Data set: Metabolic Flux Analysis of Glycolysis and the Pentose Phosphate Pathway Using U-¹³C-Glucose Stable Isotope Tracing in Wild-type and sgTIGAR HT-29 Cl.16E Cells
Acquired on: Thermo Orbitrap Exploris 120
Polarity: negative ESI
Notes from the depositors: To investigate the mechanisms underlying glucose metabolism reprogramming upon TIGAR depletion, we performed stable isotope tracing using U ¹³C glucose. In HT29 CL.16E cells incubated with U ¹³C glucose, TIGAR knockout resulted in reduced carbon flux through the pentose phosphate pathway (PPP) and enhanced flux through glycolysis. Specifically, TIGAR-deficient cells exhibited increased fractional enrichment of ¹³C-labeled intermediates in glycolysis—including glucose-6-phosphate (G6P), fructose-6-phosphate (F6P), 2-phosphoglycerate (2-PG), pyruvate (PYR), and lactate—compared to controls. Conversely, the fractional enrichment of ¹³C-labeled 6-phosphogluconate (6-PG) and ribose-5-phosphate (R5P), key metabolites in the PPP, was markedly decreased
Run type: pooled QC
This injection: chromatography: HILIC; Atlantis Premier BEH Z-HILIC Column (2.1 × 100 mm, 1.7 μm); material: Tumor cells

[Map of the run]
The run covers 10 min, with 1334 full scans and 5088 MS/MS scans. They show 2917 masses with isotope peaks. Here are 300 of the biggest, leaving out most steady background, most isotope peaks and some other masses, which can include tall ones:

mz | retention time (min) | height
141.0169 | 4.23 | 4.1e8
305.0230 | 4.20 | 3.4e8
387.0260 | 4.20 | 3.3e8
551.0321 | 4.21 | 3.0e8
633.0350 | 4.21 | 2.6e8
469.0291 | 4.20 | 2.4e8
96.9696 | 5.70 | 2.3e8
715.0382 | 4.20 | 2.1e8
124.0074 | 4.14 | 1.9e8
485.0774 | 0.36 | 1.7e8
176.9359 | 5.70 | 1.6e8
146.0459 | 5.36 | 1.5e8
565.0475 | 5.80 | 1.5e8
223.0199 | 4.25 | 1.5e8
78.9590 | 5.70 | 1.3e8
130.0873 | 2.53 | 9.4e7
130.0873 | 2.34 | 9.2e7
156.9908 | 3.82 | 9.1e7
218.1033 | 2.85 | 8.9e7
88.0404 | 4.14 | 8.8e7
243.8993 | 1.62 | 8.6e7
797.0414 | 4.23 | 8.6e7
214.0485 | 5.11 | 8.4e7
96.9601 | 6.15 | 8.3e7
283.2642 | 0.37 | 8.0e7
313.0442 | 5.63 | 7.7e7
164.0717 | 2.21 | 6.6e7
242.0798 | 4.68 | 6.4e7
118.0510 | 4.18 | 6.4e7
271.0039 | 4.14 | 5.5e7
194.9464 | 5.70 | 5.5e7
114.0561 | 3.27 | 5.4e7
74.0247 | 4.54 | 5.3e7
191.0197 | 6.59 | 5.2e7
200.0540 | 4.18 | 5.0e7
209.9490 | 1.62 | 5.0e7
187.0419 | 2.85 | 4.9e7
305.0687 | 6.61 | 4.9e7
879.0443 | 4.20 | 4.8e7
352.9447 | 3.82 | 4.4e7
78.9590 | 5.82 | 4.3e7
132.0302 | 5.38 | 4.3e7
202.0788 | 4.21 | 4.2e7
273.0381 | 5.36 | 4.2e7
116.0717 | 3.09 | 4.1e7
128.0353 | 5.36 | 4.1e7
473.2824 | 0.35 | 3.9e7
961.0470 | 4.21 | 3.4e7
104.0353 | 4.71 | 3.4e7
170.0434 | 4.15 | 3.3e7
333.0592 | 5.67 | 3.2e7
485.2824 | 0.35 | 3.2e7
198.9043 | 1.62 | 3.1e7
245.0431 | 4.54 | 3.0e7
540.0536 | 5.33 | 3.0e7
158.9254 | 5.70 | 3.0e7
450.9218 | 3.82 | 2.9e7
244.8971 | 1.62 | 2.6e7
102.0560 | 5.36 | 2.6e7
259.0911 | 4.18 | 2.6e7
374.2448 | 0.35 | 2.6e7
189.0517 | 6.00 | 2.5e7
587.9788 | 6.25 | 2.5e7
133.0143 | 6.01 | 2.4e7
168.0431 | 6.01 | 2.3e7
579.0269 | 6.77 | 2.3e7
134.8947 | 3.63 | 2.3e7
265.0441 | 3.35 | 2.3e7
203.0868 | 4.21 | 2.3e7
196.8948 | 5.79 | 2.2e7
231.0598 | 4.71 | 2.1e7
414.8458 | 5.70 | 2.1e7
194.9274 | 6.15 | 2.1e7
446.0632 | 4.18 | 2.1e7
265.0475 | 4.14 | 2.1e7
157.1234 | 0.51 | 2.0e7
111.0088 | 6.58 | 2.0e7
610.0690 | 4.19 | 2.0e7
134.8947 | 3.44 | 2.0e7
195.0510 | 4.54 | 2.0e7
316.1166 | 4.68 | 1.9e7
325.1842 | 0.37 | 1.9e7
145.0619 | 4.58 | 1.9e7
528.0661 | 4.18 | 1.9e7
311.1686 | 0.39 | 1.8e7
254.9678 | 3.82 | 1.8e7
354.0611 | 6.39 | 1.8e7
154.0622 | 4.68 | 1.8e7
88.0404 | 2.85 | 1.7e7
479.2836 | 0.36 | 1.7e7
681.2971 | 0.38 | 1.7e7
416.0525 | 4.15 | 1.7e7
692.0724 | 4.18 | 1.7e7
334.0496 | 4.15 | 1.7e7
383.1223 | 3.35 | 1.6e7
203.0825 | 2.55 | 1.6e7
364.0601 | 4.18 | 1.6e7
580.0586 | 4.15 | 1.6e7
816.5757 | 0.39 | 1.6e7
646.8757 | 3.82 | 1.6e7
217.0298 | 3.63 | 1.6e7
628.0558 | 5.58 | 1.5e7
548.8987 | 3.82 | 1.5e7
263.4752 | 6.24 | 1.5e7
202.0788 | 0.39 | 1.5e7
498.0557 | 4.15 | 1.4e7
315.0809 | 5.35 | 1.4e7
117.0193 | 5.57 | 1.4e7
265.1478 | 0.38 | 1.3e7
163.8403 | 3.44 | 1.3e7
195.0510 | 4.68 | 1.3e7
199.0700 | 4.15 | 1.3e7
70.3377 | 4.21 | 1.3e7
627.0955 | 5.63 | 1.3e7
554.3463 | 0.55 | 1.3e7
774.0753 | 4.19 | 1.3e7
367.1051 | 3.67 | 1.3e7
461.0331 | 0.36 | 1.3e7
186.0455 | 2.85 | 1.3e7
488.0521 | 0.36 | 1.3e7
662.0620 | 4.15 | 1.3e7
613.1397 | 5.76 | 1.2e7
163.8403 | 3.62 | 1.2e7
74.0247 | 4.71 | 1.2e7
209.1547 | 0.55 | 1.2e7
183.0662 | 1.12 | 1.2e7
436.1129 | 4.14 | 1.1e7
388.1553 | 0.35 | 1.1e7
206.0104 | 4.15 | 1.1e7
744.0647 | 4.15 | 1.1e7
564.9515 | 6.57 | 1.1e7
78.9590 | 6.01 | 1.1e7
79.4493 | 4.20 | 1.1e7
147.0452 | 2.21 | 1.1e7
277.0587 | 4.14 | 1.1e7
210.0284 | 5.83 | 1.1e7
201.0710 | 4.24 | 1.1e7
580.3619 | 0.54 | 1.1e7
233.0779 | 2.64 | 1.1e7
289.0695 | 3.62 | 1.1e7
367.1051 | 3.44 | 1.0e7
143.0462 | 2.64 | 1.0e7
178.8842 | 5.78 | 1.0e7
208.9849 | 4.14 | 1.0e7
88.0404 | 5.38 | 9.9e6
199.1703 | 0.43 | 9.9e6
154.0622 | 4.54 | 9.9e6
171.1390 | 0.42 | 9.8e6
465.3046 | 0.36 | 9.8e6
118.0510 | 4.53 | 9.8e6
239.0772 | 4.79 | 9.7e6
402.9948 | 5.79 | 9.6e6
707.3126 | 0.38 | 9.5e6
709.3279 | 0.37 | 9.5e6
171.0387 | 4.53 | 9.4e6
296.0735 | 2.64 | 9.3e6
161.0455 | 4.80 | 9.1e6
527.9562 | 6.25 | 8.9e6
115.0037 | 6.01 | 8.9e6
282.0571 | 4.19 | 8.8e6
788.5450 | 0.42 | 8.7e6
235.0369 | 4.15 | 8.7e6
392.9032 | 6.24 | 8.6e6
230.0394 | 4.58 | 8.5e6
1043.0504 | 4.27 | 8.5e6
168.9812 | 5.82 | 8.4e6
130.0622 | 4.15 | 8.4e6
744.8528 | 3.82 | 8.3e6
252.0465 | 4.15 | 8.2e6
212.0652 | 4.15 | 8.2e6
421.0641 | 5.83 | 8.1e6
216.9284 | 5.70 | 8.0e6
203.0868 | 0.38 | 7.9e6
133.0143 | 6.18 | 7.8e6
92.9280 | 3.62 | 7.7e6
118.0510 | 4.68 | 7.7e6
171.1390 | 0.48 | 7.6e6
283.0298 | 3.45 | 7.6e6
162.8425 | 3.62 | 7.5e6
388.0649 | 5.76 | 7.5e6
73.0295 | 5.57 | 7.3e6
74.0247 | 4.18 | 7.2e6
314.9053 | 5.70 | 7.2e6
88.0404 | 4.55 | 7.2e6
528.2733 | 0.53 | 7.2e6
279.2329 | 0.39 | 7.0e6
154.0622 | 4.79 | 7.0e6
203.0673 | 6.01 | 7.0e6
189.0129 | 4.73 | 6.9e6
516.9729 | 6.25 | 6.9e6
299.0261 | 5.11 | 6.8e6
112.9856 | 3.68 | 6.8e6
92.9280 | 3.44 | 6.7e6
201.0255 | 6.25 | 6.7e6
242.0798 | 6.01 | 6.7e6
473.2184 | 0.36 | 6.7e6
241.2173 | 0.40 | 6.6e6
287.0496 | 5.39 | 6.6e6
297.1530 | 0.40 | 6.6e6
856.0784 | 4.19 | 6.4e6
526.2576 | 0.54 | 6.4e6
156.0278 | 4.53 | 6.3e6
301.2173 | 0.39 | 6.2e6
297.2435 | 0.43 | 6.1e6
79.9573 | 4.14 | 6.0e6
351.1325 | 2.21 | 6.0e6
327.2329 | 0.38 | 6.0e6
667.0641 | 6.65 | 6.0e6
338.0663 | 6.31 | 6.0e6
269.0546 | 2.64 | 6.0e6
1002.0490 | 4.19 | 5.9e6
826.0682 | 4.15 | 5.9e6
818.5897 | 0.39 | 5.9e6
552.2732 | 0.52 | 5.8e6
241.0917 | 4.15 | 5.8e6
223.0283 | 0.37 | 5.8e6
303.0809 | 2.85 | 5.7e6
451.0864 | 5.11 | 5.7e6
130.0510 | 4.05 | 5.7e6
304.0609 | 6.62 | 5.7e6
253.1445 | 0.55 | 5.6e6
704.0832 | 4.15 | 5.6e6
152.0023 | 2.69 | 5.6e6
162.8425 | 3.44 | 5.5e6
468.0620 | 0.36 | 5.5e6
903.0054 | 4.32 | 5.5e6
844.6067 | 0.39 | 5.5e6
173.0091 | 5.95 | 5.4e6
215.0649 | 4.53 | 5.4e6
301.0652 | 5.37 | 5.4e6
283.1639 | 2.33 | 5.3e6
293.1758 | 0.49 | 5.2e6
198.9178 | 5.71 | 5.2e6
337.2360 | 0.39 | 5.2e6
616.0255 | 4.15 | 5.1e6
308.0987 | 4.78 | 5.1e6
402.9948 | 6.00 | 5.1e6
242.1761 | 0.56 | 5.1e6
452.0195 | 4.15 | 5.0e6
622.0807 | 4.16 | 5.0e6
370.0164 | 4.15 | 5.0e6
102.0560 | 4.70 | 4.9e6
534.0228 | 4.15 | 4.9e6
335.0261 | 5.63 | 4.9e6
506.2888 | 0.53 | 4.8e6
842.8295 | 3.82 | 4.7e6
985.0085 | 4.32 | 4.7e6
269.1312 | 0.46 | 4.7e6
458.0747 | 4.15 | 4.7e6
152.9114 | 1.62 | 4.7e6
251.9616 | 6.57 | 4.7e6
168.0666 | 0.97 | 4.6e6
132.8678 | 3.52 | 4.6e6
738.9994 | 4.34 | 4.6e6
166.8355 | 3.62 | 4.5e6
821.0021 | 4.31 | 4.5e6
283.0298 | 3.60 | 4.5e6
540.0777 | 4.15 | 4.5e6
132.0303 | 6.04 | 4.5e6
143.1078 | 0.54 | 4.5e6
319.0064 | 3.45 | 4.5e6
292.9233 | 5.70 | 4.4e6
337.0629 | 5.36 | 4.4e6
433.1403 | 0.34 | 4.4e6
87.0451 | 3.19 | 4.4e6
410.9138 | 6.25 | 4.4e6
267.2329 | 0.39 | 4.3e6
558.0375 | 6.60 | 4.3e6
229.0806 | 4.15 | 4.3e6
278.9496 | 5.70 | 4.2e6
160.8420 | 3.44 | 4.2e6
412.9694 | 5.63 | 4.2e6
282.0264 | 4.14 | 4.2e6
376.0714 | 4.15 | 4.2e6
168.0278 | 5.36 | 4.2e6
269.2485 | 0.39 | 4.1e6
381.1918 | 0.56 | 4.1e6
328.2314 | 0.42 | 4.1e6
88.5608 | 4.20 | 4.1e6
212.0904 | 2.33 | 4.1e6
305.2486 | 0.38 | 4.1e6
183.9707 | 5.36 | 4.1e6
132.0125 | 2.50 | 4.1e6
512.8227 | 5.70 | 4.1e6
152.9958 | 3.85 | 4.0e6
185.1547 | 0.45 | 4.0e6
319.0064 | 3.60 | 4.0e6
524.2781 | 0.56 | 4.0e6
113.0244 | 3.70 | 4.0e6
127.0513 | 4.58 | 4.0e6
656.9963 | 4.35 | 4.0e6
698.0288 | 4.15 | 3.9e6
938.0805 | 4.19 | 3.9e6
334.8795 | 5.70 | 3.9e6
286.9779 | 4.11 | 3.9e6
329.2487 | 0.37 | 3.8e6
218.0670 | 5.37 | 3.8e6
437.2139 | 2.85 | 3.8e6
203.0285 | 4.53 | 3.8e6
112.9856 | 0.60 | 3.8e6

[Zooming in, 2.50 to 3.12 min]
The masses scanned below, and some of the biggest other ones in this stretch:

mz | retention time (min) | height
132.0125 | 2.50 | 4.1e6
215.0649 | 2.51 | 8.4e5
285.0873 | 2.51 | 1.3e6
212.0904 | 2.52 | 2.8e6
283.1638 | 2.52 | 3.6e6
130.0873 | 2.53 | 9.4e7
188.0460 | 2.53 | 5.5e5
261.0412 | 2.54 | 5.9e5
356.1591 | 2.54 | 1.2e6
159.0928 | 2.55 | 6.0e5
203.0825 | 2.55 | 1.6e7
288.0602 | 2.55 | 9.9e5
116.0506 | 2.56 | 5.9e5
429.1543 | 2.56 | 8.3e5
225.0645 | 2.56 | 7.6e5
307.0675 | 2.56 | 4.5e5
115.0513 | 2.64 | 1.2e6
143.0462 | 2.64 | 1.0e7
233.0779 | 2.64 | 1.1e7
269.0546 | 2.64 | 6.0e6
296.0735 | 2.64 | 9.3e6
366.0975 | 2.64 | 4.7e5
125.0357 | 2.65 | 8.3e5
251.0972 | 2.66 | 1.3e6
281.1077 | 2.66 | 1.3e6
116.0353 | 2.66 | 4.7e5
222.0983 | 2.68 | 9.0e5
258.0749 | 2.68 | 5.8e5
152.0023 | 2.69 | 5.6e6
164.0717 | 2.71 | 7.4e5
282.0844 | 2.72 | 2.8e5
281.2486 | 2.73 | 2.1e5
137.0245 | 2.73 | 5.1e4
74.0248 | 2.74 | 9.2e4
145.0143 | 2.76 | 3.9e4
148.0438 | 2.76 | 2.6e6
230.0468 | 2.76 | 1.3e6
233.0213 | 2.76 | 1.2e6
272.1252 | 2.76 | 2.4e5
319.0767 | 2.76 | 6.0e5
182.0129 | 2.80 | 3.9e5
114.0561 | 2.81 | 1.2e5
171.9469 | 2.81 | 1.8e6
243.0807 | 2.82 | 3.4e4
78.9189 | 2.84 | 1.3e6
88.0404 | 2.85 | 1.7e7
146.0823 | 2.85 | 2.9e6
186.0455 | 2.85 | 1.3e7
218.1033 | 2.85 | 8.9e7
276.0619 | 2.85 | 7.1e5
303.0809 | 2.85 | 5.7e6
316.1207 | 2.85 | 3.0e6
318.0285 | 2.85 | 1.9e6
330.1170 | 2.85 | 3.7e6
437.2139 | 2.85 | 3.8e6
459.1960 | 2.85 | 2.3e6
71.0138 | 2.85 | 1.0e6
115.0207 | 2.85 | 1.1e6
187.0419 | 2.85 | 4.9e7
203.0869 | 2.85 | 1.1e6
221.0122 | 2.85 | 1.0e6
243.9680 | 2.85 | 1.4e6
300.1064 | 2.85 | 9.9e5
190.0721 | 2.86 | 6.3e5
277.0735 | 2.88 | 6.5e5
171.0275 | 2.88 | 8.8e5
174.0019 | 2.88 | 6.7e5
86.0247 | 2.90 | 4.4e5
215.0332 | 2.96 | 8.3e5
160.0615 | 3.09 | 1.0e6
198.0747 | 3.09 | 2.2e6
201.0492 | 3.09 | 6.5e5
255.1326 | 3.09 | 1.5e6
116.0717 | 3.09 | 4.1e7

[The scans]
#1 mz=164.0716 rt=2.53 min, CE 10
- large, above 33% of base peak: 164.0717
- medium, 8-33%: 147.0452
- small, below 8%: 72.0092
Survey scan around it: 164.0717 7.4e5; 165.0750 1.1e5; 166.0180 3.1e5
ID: Ion C9H10NO2-, likely [M-H]- of C9H11NO2; structure open.
Chance of each structure for C9H11NO2 [M-H]-:
  Phenylalanine, NC(Cc1ccccc1)C(=O)O, p=33%
  none of these, p=67%
Annotated peaks:
  m/z 164.0717 precursor
  m/z 147.0452 C9H7O2- (NH3 lost)
  m/z 72.0092 C2H2NO2- (C7H8 lost)

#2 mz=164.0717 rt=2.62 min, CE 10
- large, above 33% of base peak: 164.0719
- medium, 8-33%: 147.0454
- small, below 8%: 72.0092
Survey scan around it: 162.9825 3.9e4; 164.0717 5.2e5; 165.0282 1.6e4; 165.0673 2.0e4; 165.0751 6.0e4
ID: Best structure, with high confidence: Phenylalanine, NC(Cc1ccccc1)C(=O)O (C9H11NO2, [M-H]-). Likely class: Carboxylic acids and derivatives.
Chance of each structure for C9H11NO2 [M-H]-:
  Phenylalanine, NC(Cc1ccccc1)C(=O)O, p=97%
  none of these, p=3%
Annotated peaks:
  m/z 164.0719 precursor
  m/z 147.0454 C9H7O2- (NH3 lost)
  m/z 72.0092 C2H2NO2- (C7H8 lost)

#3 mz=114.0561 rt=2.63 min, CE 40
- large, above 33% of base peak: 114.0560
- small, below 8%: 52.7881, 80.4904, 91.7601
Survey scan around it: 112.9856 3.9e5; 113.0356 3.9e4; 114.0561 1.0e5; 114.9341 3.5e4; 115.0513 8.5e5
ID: Ion formula C5H8NO2-; adduct and structure open. Possibly formed in the source.

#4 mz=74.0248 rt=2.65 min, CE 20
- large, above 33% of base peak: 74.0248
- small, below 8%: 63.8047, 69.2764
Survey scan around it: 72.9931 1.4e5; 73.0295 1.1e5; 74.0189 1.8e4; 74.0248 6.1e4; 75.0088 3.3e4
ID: Ion formula C2H4NO2-; adduct and structure open. Possibly formed in the source.

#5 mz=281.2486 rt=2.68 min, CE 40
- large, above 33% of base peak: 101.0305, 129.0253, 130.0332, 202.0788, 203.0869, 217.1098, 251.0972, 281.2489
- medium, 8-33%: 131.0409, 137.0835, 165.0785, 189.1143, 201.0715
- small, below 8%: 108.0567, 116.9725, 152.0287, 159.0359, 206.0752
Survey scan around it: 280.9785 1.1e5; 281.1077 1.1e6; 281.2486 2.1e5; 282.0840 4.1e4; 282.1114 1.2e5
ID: Tentative composition C18H33O2-. Much of the strong signal is not assigned to this ion. The spectrum may be mixed.

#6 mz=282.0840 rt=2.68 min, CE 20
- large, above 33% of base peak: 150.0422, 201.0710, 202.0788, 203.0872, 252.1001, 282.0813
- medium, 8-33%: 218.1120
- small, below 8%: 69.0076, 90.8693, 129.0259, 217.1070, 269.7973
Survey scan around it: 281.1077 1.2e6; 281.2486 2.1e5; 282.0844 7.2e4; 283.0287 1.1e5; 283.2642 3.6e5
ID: Tentative composition C10H12N5O5-. Much of the strong signal is not assigned to this ion. The spectrum may be mixed.

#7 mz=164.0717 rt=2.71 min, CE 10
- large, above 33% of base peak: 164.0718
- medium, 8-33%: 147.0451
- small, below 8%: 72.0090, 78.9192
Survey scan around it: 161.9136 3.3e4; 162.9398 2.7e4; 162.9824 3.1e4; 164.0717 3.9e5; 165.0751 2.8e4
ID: Ion C9H10NO2-, likely [M-H]- of C9H11NO2; structure open.
Chance of each structure for C9H11NO2 [M-H]-:
  Phenylalanine, NC(Cc1ccccc1)C(=O)O, p=30%
  none of these, p=70%
Annotated peaks:
  m/z 164.0718 precursor
  m/z 147.0451 C9H7O2- (NH3 lost)
  m/z 72.0090 C2H2NO2- (C7H8 lost)

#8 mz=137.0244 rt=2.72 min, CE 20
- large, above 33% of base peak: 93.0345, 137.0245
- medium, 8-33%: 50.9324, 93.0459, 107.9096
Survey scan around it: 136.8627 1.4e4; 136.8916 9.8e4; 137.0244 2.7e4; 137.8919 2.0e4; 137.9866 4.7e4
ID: Ion C7H5O3-, likely [M-H]- of C7H6O3; structure open.
Chance of each structure for C7H6O3 [M-H]-:
  3-hydroxybenzoic acid, O=C(O)c1cccc(O)c1, p=41%
  Salicylic acid, O=C(O)c1ccccc1O, p=8%
  4-Hydroxybenzoic acid, O=C(O)c1ccc(O)cc1, p=3%
  none of these, p=48%
Annotated peaks:
  m/z 137.0245 precursor
  m/z 93.0345 C6H5O- (CO2 lost)

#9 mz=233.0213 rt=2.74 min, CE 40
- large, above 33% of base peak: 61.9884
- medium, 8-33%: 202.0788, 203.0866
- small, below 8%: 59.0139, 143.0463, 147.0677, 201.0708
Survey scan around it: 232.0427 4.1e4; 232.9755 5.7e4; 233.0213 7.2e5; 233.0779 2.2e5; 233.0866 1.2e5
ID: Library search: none. Formula: undetermined. Fragments with one fitting formula: 59.0139 C2H3O2-.

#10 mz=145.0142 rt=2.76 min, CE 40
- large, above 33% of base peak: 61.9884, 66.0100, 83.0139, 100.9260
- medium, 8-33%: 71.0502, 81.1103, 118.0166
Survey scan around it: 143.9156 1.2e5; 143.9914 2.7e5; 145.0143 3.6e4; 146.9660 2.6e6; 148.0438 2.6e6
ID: Ion formula C5H5O5-; adduct and structure open. The spectrum may be mixed.

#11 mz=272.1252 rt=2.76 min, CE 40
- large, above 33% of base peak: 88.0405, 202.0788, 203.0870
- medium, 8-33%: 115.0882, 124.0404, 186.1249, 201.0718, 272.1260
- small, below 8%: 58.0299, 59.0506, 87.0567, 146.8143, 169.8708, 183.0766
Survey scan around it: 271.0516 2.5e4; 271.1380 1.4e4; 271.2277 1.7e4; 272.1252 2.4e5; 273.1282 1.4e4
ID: Tentative composition C11H18N3O5-. Much of the strong signal is not assigned to this ion.

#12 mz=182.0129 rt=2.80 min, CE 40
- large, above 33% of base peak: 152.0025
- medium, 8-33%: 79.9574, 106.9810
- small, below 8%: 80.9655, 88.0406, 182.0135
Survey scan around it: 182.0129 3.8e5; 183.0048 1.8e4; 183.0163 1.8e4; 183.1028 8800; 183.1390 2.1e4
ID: Ion C4H8NO5S-, likely [M-H]- of C4H9NO5S; structure open. Likely class: Organic sulfonic acids and derivatives.
Chance of each structure for C4H9NO5S [M-H]-:
  O=CN(CO)CCS(=O)(=O)O (in silico), p=17%
  N-Glycolyltaurine, O=C(CO)NCCS(=O)(=O)O, p=8%
  none of these, p=75%
Annotated peaks:
  m/z 182.0135 precursor
  m/z 152.0025 C3H6NO4S- (CH2O lost)
  m/z 106.9810 C2H3O3S- (C2H5NO2 lost)
  m/z 80.9655 HO3S-

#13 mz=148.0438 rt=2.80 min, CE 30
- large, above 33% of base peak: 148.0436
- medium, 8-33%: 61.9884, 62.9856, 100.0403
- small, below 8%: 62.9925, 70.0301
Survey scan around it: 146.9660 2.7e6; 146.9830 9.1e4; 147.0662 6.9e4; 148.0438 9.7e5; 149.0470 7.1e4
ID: Ion formula C5H10NO2S-; adduct and structure open.

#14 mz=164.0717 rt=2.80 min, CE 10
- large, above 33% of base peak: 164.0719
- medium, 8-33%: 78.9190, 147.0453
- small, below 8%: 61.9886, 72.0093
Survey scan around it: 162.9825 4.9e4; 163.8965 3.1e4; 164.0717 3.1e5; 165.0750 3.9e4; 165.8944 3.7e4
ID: Ion C9H10NO2-, likely [M-H]- of C9H11NO2; structure open.
Chance of each structure for C9H11NO2 [M-H]-:
  Phenylalanine, NC(Cc1ccccc1)C(=O)O, p=41%
  none of these, p=59%
Annotated peaks:
  m/z 164.0719 precursor
  m/z 147.0453 C9H7O2- (NH3 lost)
  m/z 72.0093 C2H2NO2- (C7H8 lost)

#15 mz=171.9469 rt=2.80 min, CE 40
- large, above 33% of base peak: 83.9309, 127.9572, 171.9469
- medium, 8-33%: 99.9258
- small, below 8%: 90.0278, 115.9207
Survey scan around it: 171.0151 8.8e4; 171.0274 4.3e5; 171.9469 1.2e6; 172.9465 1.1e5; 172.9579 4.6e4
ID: Likely inorganic or metal-containing ion.

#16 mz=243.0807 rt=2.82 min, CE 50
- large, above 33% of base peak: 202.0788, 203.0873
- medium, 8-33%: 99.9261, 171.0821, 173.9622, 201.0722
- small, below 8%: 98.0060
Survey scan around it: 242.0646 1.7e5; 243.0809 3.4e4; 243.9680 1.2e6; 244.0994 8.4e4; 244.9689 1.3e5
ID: Tentative composition C18H11O-.

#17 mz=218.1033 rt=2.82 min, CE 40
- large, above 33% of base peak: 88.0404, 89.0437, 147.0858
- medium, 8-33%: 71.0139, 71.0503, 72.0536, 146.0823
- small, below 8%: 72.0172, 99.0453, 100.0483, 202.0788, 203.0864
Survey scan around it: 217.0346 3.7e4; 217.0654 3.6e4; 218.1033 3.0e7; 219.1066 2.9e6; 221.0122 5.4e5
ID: Tentatively pantothenic acid, CC(C)(CO)C(O)C(=O)NCCC(=O)O (C9H17NO5, [M-H]-).
Chance of each structure for C9H17NO5 [M-H]-:
  pantothenic acid, CC(C)(CO)C(O)C(=O)NCCC(=O)O, p=53%
  3-[(3,5-dihydroxy-3-methylpentanoyl)amino]propanoic acid, CC(O)(CCO)CC(=O)NCCC(=O)O, p=4%
  none of these, p=43%
Annotated peaks:
  m/z 146.0823 C6H12NO3- (C3H4O2 lost)
  m/z 99.0453 C5H7O2-
  m/z 88.0404 C3H6NO2-
  m/z 71.0503 C4H7O-
  m/z 71.0139 C3H3O2-

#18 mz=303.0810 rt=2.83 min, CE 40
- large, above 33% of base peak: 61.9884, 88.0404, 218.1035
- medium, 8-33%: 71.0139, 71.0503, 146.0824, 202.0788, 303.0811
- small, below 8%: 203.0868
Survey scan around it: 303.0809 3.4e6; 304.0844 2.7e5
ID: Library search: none. Formula: undetermined. Fragments with one fitting formula: 146.0824 C6H12NO3-, 88.0404 C3H6NO2-, 71.0503 C4H7O-, 71.0139 C3H3O2-.

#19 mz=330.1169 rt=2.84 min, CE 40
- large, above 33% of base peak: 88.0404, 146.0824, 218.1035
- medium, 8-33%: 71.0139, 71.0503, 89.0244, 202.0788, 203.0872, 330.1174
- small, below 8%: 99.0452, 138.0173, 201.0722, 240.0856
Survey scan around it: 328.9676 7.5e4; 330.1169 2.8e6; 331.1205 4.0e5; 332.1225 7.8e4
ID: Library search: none. Formula: undetermined. Fragments with one fitting formula: 146.0824 C6H12NO3-, 89.0244 C3H5O3-, 88.0404 C3H6NO2-, 71.0503 C4H7O-, 71.0139 C3H3O2-. Often a marker: 89.0244 (lactate); isomers are possible.

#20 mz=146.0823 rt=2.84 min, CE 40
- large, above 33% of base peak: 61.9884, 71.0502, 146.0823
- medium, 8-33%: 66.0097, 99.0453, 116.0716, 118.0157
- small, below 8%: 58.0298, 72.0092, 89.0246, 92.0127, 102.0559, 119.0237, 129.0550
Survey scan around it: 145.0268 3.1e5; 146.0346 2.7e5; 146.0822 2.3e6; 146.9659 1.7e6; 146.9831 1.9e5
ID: Comes out with scan 17, which has this ion among its fragments, so it may be a piece broken off in the ion source. Going by this scan only: Ion formula C6H12NO3-; adduct and structure open. Possibly formed in the source.
Annotated peaks:
  m/z 146.0823 precursor
  m/z 116.0716 C5H10NO2- (CH2O lost)
  m/z 102.0559 C4H8NO2- (C2H4O lost)
  m/z 99.0453 C5H7O2- (CH5NO lost)
  m/z 89.0246 C3H5O3- (C3H7N lost)
  m/z 72.0092 C2H2NO2- (C4H10O lost)
  m/z 71.0502 C4H7O- (C2H5NO2 lost)
  m/z 58.0298 C2H4NO- (C4H8O2 lost)

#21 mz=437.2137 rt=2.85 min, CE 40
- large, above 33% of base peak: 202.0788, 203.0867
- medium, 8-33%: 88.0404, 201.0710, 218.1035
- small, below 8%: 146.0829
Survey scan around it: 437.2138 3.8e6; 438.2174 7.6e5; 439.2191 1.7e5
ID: Likely pantothenic acid, CC(C)(CO)C(O)C(=O)NCCC(=O)O (C9H17NO5, [2M-H]-). Likely class: Organooxygen compounds. Another ion of the same compound would help confirm this.
Annotated peaks:
  m/z 218.1035 C9H16NO5-
  m/z 146.0829 C6H12NO3- from *NC(=O)C(O)C(C)(C)CO
  m/z 88.0404 C3H6NO2-

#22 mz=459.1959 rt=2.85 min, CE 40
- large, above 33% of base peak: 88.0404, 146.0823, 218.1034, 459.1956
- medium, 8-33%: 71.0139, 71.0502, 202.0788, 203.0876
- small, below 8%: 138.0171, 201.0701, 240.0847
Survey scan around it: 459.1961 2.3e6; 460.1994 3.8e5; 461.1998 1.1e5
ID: Comes out with scan 21, and the two masses fit one molecule, C9H17NO5, as [2M-H]- there and [2M+Na-2H]- here. Without that clue: Reads as magnesium adduct ion (MgC16H36N2O9Cl-).

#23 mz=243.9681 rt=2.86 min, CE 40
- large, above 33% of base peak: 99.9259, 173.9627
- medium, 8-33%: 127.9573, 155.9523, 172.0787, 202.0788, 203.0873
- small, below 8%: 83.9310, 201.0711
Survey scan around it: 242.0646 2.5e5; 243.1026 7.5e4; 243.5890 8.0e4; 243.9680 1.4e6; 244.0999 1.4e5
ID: Likely metal adduct ion.

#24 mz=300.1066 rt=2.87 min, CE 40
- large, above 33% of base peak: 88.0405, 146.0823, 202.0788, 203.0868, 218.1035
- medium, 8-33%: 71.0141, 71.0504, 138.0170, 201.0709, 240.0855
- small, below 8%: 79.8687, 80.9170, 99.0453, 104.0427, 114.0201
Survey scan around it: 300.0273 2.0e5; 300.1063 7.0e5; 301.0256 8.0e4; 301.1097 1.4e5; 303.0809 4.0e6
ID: Elutes with scan 17, and the two masses fit one molecule, C9H17NO5, as [M-H]- there and [M-H+CH3COONa]- here. Going by this scan only: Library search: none. Formula: undetermined. Neutral losses: C2H4O2 to 240.0855. Fragments with one fitting formula: 146.0823 C6H12NO3-, 99.0453 C5H7O2-, 88.0405 C3H6NO2-, 71.0504 C4H7O-, 71.0141 C3H3O2-.

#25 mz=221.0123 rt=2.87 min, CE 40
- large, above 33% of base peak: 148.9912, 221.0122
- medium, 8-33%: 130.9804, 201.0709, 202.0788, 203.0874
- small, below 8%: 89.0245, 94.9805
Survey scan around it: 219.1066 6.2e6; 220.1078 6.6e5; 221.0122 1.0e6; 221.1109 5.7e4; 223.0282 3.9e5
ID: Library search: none. Formula candidates: C7H9O6S-, score 0.77. The first would be C7H10O6S as [M-H]-. If C7H9O6S-: peaks explained: 148.9912 C4H5O4S-, 130.9804 C4H3O3S-.

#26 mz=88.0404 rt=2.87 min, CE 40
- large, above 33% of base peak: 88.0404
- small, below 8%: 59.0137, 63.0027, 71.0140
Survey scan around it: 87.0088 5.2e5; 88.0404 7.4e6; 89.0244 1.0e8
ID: Elutes with scan 17, which has this ion among its fragments, so it may be a piece formed before the scan. From this scan alone: Ion C3H6NO2-, likely [M-H]- of C3H7NO2; structure open.
Annotated peaks:
  m/z 88.0404 precursor
  m/z 71.0140 C3H3O2- (NH3 lost)
  m/z 59.0137 C2H3O2- (CH3N lost)

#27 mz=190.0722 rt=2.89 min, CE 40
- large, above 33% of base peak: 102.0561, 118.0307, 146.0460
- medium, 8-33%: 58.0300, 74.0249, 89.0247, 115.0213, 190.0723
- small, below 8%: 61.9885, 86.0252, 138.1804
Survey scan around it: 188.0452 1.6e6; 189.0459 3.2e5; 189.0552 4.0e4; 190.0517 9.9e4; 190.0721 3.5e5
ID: Tentatively N-lactoylthreonine, CC(O)C(=O)NC(C(=O)O)C(C)O (C7H13NO5, [M-H]-).
Chance of each structure for C7H13NO5 [M-H]-:
  N-lactoylthreonine, CC(O)C(=O)NC(C(=O)O)C(C)O, p=51%
  none of these, p=49%
Annotated peaks:
  m/z 190.0723 precursor
  m/z 146.0460 C5H8NO4- (C2H4O lost)
  m/z 118.0307 C7H4NO-
  m/z 102.0561 C4H8NO2- (C3H4O3 lost)
  m/z 89.0247 C3H5O3-
  m/z 86.0252 C3H4NO2-
  m/z 74.0249 C2H4NO2-
  m/z 58.0300 C2H4NO-

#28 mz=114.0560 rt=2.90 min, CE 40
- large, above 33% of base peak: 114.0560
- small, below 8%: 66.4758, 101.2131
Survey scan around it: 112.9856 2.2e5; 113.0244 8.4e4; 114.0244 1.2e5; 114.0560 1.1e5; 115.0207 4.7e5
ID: Tentative composition C5H8NO2-. Another ion of the same compound would help confirm this. The spectrum may be mixed.

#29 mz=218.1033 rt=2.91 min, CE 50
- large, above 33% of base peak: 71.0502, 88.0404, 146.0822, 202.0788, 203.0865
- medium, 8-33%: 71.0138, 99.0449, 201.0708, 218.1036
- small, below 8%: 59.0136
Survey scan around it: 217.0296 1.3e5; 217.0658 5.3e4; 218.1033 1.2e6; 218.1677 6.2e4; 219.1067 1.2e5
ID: Ion C9H16NO5-, likely [M-H]- of C9H17NO5; structure open.
Annotated peaks:
  m/z 218.1036 precursor
  m/z 146.0822 C6H12NO3- (C3H4O2 lost)
  m/z 99.0449 C5H7O2-
  m/z 88.0404 C3H6NO2-
  m/z 71.0502 C4H7O-
  m/z 71.0138 C3H3O2-
  m/z 59.0136 C2H3O2-

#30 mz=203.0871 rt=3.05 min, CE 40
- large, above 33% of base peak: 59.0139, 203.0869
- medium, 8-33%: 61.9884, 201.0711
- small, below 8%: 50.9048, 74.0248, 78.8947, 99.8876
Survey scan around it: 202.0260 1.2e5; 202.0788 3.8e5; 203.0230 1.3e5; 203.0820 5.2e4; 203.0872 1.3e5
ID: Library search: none. Formula: undetermined. Fragments with one fitting formula: 74.0248 C2H4NO2-, 59.0139 C2H3O2-. The spectrum may be mixed.

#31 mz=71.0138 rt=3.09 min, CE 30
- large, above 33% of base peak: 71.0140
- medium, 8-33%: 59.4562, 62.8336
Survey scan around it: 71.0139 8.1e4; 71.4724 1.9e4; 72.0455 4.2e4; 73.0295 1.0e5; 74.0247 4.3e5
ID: Ion formula C3H3O2-; adduct and structure open. Possibly formed in the source.

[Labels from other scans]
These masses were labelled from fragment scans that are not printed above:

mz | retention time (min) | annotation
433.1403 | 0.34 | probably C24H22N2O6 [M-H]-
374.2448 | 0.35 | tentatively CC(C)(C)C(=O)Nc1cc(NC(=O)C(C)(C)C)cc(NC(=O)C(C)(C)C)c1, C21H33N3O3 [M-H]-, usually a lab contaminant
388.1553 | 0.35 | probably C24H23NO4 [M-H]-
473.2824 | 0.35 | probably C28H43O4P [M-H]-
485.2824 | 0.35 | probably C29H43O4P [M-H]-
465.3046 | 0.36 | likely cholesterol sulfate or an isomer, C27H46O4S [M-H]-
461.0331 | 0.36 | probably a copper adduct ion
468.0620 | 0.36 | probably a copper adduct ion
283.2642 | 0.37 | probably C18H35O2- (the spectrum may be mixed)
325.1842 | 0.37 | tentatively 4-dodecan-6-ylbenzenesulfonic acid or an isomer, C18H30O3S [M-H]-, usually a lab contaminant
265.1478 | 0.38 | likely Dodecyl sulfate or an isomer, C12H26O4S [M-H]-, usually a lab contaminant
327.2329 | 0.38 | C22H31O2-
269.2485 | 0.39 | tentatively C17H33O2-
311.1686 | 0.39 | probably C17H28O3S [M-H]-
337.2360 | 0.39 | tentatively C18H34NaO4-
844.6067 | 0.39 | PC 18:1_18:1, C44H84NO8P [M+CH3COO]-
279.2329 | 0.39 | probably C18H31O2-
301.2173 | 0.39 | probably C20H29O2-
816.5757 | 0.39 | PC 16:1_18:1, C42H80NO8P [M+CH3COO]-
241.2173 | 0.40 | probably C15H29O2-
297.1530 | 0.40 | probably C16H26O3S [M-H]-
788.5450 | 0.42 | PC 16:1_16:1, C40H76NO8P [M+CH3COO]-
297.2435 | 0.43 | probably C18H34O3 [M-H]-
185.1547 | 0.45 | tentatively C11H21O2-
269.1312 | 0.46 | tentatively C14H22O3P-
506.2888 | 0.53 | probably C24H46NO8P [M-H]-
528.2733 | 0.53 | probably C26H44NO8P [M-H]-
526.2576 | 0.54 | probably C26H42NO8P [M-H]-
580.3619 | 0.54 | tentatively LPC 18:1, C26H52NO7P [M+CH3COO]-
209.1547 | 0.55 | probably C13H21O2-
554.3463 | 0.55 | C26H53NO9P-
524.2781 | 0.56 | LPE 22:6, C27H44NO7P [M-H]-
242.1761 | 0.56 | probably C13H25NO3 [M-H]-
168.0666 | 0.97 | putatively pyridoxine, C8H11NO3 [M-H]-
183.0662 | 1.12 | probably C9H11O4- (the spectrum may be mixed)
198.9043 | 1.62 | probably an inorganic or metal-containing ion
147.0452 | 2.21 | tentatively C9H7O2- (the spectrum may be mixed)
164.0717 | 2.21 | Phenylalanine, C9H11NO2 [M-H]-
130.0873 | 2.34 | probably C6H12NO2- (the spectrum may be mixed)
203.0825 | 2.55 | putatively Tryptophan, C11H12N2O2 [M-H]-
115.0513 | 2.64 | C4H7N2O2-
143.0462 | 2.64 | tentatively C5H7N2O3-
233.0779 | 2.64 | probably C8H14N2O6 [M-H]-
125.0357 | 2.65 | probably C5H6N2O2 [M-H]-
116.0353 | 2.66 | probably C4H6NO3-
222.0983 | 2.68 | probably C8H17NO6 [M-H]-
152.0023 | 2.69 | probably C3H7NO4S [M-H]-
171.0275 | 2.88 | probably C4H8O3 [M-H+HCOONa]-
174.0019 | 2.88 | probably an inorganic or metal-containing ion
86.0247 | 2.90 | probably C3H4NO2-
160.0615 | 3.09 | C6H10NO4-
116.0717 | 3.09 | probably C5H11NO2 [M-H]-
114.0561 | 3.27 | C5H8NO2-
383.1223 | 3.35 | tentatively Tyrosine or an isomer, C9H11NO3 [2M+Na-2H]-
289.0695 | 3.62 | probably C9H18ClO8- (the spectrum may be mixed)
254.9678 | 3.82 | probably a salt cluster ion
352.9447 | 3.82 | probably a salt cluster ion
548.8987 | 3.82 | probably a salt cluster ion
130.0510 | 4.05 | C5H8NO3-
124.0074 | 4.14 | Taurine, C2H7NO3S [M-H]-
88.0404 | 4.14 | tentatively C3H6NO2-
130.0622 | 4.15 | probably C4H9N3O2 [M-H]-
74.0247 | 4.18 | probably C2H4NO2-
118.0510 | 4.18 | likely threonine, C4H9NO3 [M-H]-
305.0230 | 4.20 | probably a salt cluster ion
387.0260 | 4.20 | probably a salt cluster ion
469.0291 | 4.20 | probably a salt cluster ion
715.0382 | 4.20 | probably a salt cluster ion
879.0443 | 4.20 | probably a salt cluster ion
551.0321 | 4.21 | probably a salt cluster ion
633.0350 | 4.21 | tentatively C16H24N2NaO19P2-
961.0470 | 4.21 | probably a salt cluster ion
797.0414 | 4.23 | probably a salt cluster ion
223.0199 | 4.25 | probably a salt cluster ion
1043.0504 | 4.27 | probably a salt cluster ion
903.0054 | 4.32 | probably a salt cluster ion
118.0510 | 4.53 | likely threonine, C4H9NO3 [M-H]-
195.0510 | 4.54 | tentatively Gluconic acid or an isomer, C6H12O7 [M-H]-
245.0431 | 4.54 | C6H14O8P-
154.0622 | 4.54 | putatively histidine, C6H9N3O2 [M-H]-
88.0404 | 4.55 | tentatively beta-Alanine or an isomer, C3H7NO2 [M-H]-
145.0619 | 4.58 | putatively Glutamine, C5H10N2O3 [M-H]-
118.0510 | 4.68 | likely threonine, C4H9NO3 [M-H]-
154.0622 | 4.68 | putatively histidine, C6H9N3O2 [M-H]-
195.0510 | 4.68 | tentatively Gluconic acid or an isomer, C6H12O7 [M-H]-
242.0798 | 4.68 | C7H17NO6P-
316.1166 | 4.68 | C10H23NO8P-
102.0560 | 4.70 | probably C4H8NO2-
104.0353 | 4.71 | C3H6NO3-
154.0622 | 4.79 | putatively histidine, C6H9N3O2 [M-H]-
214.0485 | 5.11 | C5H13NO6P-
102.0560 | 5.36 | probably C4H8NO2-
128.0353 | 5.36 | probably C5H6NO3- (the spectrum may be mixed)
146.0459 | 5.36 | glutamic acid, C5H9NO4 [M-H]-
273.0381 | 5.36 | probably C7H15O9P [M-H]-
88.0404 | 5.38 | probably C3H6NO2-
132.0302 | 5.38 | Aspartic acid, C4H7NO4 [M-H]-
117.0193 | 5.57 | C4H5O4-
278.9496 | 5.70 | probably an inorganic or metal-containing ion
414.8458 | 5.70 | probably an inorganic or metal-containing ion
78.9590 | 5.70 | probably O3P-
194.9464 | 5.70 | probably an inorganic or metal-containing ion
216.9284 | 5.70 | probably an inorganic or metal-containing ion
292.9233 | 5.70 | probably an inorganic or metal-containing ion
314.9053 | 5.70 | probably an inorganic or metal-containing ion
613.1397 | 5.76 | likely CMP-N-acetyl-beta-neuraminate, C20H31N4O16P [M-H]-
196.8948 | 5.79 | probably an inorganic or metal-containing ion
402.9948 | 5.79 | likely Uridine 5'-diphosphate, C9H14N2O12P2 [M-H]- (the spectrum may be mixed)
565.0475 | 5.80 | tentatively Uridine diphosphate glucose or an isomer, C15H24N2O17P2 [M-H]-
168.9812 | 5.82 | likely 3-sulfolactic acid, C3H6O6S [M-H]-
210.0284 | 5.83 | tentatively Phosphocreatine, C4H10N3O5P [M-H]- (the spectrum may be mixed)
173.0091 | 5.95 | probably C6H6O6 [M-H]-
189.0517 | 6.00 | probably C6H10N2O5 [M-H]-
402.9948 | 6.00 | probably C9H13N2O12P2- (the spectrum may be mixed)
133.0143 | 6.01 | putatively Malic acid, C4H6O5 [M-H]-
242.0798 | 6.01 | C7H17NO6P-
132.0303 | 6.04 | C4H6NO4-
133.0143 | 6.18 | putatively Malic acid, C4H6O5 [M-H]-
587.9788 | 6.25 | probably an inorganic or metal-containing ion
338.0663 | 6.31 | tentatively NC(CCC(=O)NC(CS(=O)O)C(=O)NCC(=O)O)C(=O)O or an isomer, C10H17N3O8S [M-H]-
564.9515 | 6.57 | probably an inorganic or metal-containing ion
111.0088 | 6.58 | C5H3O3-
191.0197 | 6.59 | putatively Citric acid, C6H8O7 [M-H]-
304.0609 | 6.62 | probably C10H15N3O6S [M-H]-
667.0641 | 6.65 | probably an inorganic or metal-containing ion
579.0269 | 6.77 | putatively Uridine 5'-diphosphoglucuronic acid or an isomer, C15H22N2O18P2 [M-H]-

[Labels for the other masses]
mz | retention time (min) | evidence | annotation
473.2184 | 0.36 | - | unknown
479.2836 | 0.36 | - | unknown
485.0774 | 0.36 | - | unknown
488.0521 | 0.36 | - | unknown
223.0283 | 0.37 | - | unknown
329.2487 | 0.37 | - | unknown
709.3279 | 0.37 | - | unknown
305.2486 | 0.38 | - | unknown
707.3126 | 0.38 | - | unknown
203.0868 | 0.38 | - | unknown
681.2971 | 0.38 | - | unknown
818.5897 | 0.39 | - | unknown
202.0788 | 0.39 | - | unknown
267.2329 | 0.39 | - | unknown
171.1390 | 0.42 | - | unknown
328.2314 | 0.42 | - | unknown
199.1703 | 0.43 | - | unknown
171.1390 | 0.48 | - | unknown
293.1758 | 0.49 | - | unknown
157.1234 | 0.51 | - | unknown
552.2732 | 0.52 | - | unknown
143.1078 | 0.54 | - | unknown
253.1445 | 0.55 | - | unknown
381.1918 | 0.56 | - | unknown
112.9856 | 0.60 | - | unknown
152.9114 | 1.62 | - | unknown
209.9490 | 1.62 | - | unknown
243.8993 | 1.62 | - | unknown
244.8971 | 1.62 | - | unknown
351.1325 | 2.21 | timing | probably [2M+Na-2H]- of the molecule that gives 164.0717 (Phenylalanine)
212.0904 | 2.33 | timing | probably [M-H+CH3COONa]- of the molecule that gives 130.0873 (C6H13NO2)
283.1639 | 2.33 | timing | probably [2M+Na-2H]- of the molecule that gives 130.0873 (C6H13NO2)
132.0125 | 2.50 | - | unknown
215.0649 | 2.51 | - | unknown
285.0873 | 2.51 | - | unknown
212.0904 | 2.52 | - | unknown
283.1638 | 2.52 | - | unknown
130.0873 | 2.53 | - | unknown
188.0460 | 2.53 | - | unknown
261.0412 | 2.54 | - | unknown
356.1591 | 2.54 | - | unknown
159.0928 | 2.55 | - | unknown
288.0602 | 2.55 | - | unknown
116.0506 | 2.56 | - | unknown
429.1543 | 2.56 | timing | probably [2M+Na-2H]- of the molecule that gives 203.0825 (putatively Tryptophan)
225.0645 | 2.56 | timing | probably [M+Na-2H]- of the molecule that gives 203.0825 (putatively Tryptophan)
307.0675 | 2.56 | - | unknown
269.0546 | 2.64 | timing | probably [M+Cl]- of the molecule that gives 233.0779 (C8H14N2O6)
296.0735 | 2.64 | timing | probably [M+NO3]- of the molecule that gives 233.0779 (C8H14N2O6)
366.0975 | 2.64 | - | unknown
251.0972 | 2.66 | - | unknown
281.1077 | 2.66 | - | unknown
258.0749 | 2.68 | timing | probably [M+Cl]- of the molecule that gives 222.0983 (C8H17NO6)
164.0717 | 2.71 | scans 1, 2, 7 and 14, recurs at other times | Phenylalanine, C9H11NO2 [M-H]- (perhaps background, or a peak's tail)
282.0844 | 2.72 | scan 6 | tentatively C10H12N5O5- (the spectrum may be mixed)
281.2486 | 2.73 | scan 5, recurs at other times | tentatively C18H33O2- (the spectrum may be mixed) (perhaps background, or a peak's tail)
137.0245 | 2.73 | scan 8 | probably C7H6O3 [M-H]-
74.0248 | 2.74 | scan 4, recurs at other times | probably C2H4NO2- (perhaps background, or a peak's tail)
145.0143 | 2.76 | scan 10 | probably C5H5O5- (the spectrum may be mixed)
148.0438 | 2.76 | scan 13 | probably C5H10NO2S-, which with 230.0468 and 319.0767 fits [M-H]- of C5H11NO2S
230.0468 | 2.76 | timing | probably [M-H+CH3COONa]- of the molecule that gives 148.0438 (C5H11NO2S)
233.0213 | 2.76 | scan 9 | unknown
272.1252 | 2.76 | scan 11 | tentatively C11H18N3O5- (the spectrum may be mixed)
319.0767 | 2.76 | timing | probably [2M+Na-2H]- of the molecule that gives 148.0438 (C5H11NO2S)
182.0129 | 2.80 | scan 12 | probably C4H9NO5S [M-H]-
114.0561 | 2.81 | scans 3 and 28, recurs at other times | probably C5H8NO2- (perhaps background, or a peak's tail)
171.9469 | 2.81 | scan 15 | probably an inorganic or metal-containing ion
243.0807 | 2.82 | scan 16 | tentatively C18H11O-
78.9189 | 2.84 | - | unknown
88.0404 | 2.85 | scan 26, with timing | C3H6NO2-, probably an in-source fragment of the molecule that gives 218.1033 (tentatively pantothenic acid)
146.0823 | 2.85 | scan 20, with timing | C6H12NO3-, probably an in-source fragment of the molecule that gives 218.1033 (tentatively pantothenic acid)
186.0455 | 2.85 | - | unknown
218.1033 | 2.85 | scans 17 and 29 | tentatively pantothenic acid, C9H17NO5 [M-H]-
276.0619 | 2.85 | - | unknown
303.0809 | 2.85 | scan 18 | unknown
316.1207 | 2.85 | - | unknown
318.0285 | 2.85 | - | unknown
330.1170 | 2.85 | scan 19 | unknown
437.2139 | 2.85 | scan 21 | likely pantothenic acid, C9H17NO5 [2M-H]-
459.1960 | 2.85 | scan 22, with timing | probably [2M+Na-2H]- of the molecule that gives 437.2139 (likely pantothenic acid)
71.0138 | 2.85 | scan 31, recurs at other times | probably C3H3O2- (perhaps background, or a peak's tail)
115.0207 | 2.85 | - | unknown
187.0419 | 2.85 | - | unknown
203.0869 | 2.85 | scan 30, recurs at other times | unknown (perhaps background, or a peak's tail)
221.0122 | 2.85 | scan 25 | unknown
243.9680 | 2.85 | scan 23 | probably a metal adduct ion
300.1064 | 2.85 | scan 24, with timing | probably [M-H+CH3COONa]- of the molecule that gives 218.1033 (tentatively pantothenic acid)
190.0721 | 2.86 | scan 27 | tentatively N-lactoylthreonine, C7H13NO5 [M-H]-
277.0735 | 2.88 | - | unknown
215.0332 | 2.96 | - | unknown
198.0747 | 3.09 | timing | probably [M-H+CH3COONa]- of the molecule that gives 116.0717 (C5H11NO2)
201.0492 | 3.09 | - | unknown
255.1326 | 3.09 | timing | probably [2M+Na-2H]- of the molecule that gives 116.0717 (C5H11NO2)
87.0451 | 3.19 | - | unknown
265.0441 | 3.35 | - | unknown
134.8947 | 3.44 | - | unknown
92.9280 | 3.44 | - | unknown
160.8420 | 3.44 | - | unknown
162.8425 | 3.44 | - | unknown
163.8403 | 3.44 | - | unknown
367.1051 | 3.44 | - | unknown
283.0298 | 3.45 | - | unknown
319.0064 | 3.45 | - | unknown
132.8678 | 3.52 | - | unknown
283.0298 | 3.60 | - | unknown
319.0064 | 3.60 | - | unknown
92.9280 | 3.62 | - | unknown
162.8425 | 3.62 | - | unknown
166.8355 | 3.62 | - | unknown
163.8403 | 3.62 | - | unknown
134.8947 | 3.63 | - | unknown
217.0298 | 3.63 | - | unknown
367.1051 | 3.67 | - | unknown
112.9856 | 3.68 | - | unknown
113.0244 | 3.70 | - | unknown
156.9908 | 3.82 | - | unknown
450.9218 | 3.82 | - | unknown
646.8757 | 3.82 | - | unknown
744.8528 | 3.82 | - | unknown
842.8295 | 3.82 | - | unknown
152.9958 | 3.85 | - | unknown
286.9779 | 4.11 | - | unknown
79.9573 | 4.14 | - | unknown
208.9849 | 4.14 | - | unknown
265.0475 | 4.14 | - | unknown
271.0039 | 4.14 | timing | probably [2M+Na-2H]- of the molecule that gives 124.0074 (Taurine)
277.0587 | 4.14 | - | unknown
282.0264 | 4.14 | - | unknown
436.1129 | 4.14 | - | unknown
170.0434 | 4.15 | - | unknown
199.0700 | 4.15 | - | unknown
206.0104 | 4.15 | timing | probably [M-H+CH3COONa]- of the molecule that gives 124.0074 (Taurine)
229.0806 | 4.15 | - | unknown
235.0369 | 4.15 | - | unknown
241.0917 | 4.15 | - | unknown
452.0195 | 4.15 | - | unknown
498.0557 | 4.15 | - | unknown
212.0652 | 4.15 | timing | probably [M-H+CH3COONa]- of the molecule that gives 130.0622 (C4H9N3O2)
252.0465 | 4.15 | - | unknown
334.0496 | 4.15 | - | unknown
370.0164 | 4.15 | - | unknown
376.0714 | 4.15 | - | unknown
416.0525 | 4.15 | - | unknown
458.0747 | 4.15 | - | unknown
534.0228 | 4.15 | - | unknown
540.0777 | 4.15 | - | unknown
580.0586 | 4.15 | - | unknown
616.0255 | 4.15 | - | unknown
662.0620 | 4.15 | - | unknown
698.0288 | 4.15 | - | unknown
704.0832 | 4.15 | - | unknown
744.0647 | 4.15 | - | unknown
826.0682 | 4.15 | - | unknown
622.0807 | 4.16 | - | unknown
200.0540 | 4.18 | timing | probably [M-H+CH3COONa]- of the molecule that gives 118.0510 (likely threonine)
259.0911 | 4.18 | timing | probably [2M+Na-2H]- of the molecule that gives 118.0510 (likely threonine)
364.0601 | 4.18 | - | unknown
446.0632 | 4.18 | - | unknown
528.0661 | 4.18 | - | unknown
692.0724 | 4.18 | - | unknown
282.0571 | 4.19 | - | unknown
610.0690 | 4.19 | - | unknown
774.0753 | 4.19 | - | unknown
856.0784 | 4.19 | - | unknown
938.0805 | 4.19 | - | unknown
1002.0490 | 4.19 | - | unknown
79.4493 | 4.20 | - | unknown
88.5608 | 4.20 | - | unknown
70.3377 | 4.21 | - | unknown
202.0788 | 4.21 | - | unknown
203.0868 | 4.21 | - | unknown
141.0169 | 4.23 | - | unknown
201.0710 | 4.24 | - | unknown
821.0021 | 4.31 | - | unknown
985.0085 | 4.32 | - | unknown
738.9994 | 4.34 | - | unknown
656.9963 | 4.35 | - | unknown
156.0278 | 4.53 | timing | probably [M-H+HCOONa]- of the molecule that gives 88.0404 (tentatively beta-Alanine or an isomer)
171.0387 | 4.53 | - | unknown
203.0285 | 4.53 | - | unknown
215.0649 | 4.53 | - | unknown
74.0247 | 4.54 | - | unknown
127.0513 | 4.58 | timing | probably [M-H-H2O]- of the molecule that gives 145.0619 (putatively Glutamine)
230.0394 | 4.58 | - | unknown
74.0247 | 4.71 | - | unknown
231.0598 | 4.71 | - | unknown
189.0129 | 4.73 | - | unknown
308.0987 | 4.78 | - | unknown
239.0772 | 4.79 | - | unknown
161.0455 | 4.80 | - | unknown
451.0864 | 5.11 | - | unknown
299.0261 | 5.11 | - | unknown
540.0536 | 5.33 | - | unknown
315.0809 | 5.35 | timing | probably [2M+Na-2H]- of the molecule that gives 146.0459 (glutamic acid)
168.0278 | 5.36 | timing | probably [M+Na-2H]- of the molecule that gives 146.0459 (glutamic acid)
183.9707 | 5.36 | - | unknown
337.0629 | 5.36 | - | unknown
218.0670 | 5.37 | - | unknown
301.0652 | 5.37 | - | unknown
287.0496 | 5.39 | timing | probably [2M+Na-2H]- of the molecule that gives 132.0302 (Aspartic acid)
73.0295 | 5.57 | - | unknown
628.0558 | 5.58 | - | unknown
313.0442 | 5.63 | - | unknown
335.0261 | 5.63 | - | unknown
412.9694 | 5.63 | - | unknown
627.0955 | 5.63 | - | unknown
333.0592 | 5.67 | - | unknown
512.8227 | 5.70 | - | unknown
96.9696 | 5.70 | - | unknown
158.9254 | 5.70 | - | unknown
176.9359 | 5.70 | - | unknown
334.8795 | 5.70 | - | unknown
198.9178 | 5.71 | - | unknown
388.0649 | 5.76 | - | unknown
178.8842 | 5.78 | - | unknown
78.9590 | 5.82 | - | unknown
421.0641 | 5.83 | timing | probably [2M-H]- of the molecule that gives 210.0284 (tentatively Phosphocreatine)
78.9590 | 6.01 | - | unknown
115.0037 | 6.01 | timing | probably [M-H-H2O]- of the molecule that gives 133.0143 (putatively Malic acid)
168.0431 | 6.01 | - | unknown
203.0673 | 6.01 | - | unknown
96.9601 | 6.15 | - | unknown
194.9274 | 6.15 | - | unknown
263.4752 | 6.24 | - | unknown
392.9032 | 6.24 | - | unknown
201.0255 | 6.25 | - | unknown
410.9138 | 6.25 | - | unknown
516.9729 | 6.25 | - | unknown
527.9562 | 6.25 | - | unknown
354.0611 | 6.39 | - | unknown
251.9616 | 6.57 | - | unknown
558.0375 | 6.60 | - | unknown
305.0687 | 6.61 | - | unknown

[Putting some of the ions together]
- At 2.21 min, 2 masses probably come from one molecule, Phenylalanine (C9H11NO2): 164.0717 [M-H]- and 351.1325 [2M+Na-2H]-.
- At 2.34 min, 3 masses probably come from one molecule, C6H13NO2: 130.0873 [M-H]-, 212.0904 [M-H+CH3COONa]- and 283.1639 [2M+Na-2H]-.
- At 2.55 min, 3 masses probably come from one molecule, putatively Tryptophan (C11H12N2O2): 203.0825 [M-H]-, 225.0645 [M+Na-2H]- and 429.1543 [2M+Na-2H]-.
- At 2.64 min, 3 masses probably come from one molecule, C8H14N2O6: 233.0779 [M-H]-, 269.0546 [M+Cl]- and 296.0735 [M+NO3]-.
- At 2.68 min, 2 masses probably come from one molecule, C8H17NO6: 222.0983 [M-H]- and 258.0749 [M+Cl]-.
- At 2.76 min, 3 masses probably come from one molecule, C5H11NO2S: 148.0438 [M-H]-, 230.0468 [M-H+CH3COONa]- and 319.0767 [2M+Na-2H]-.
- At 2.85 min, 2 masses probably come from one molecule, likely pantothenic acid (C9H17NO5): 437.2139 [2M-H]- and 459.1960 [2M+Na-2H]-.
- At 2.85 min, 4 masses probably come from one molecule, tentatively pantothenic acid (C9H17NO5): 218.1033 [M-H]-, 300.1064 [M-H+CH3COONa]-, 88.0404 fragment and 146.0823 fragment.
- At 3.09 min, 3 masses probably come from one molecule, C5H11NO2: 116.0717 [M-H]-, 198.0747 [M-H+CH3COONa]- and 255.1326 [2M+Na-2H]-.
- At 4.14 min, 3 masses probably come from one molecule, Taurine (C2H7NO3S): 124.0074 [M-H]-, 206.0104 [M-H+CH3COONa]- and 271.0039 [2M+Na-2H]-.
- At 4.15 min, 2 masses probably come from one molecule, C4H9N3O2: 130.0622 [M-H]- and 212.0652 [M-H+CH3COONa]-.
- At 4.18 min, 3 masses probably come from one molecule, likely threonine (C4H9NO3): 118.0510 [M-H]-, 200.0540 [M-H+CH3COONa]- and 259.0911 [2M+Na-2H]-.
- At 4.55 min, 2 masses probably come from one molecule, tentatively beta-Alanine or an isomer (C3H7NO2): 88.0404 [M-H]- and 156.0278 [M-H+HCOONa]-.
- At 4.58 min, 2 masses probably come from one molecule, putatively Glutamine (C5H10N2O3): 145.0619 [M-H]- and 127.0513 [M-H-H2O]-.
- At 5.36 min, 3 masses probably come from one molecule, glutamic acid (C5H9NO4): 146.0459 [M-H]-, 168.0278 [M+Na-2H]- and 315.0809 [2M+Na-2H]-.
- At 5.38 min, 2 masses probably come from one molecule, Aspartic acid (C4H7NO4): 132.0302 [M-H]- and 287.0496 [2M+Na-2H]-.
- At 5.83 min, 2 masses probably come from one molecule, tentatively Phosphocreatine (C4H10N3O5P): 210.0284 [M-H]- and 421.0641 [2M-H]-.
- At 6.01 min, 2 masses probably come from one molecule, putatively Malic acid (C4H6O5): 133.0143 [M-H]- and 115.0037 [M-H-H2O]-.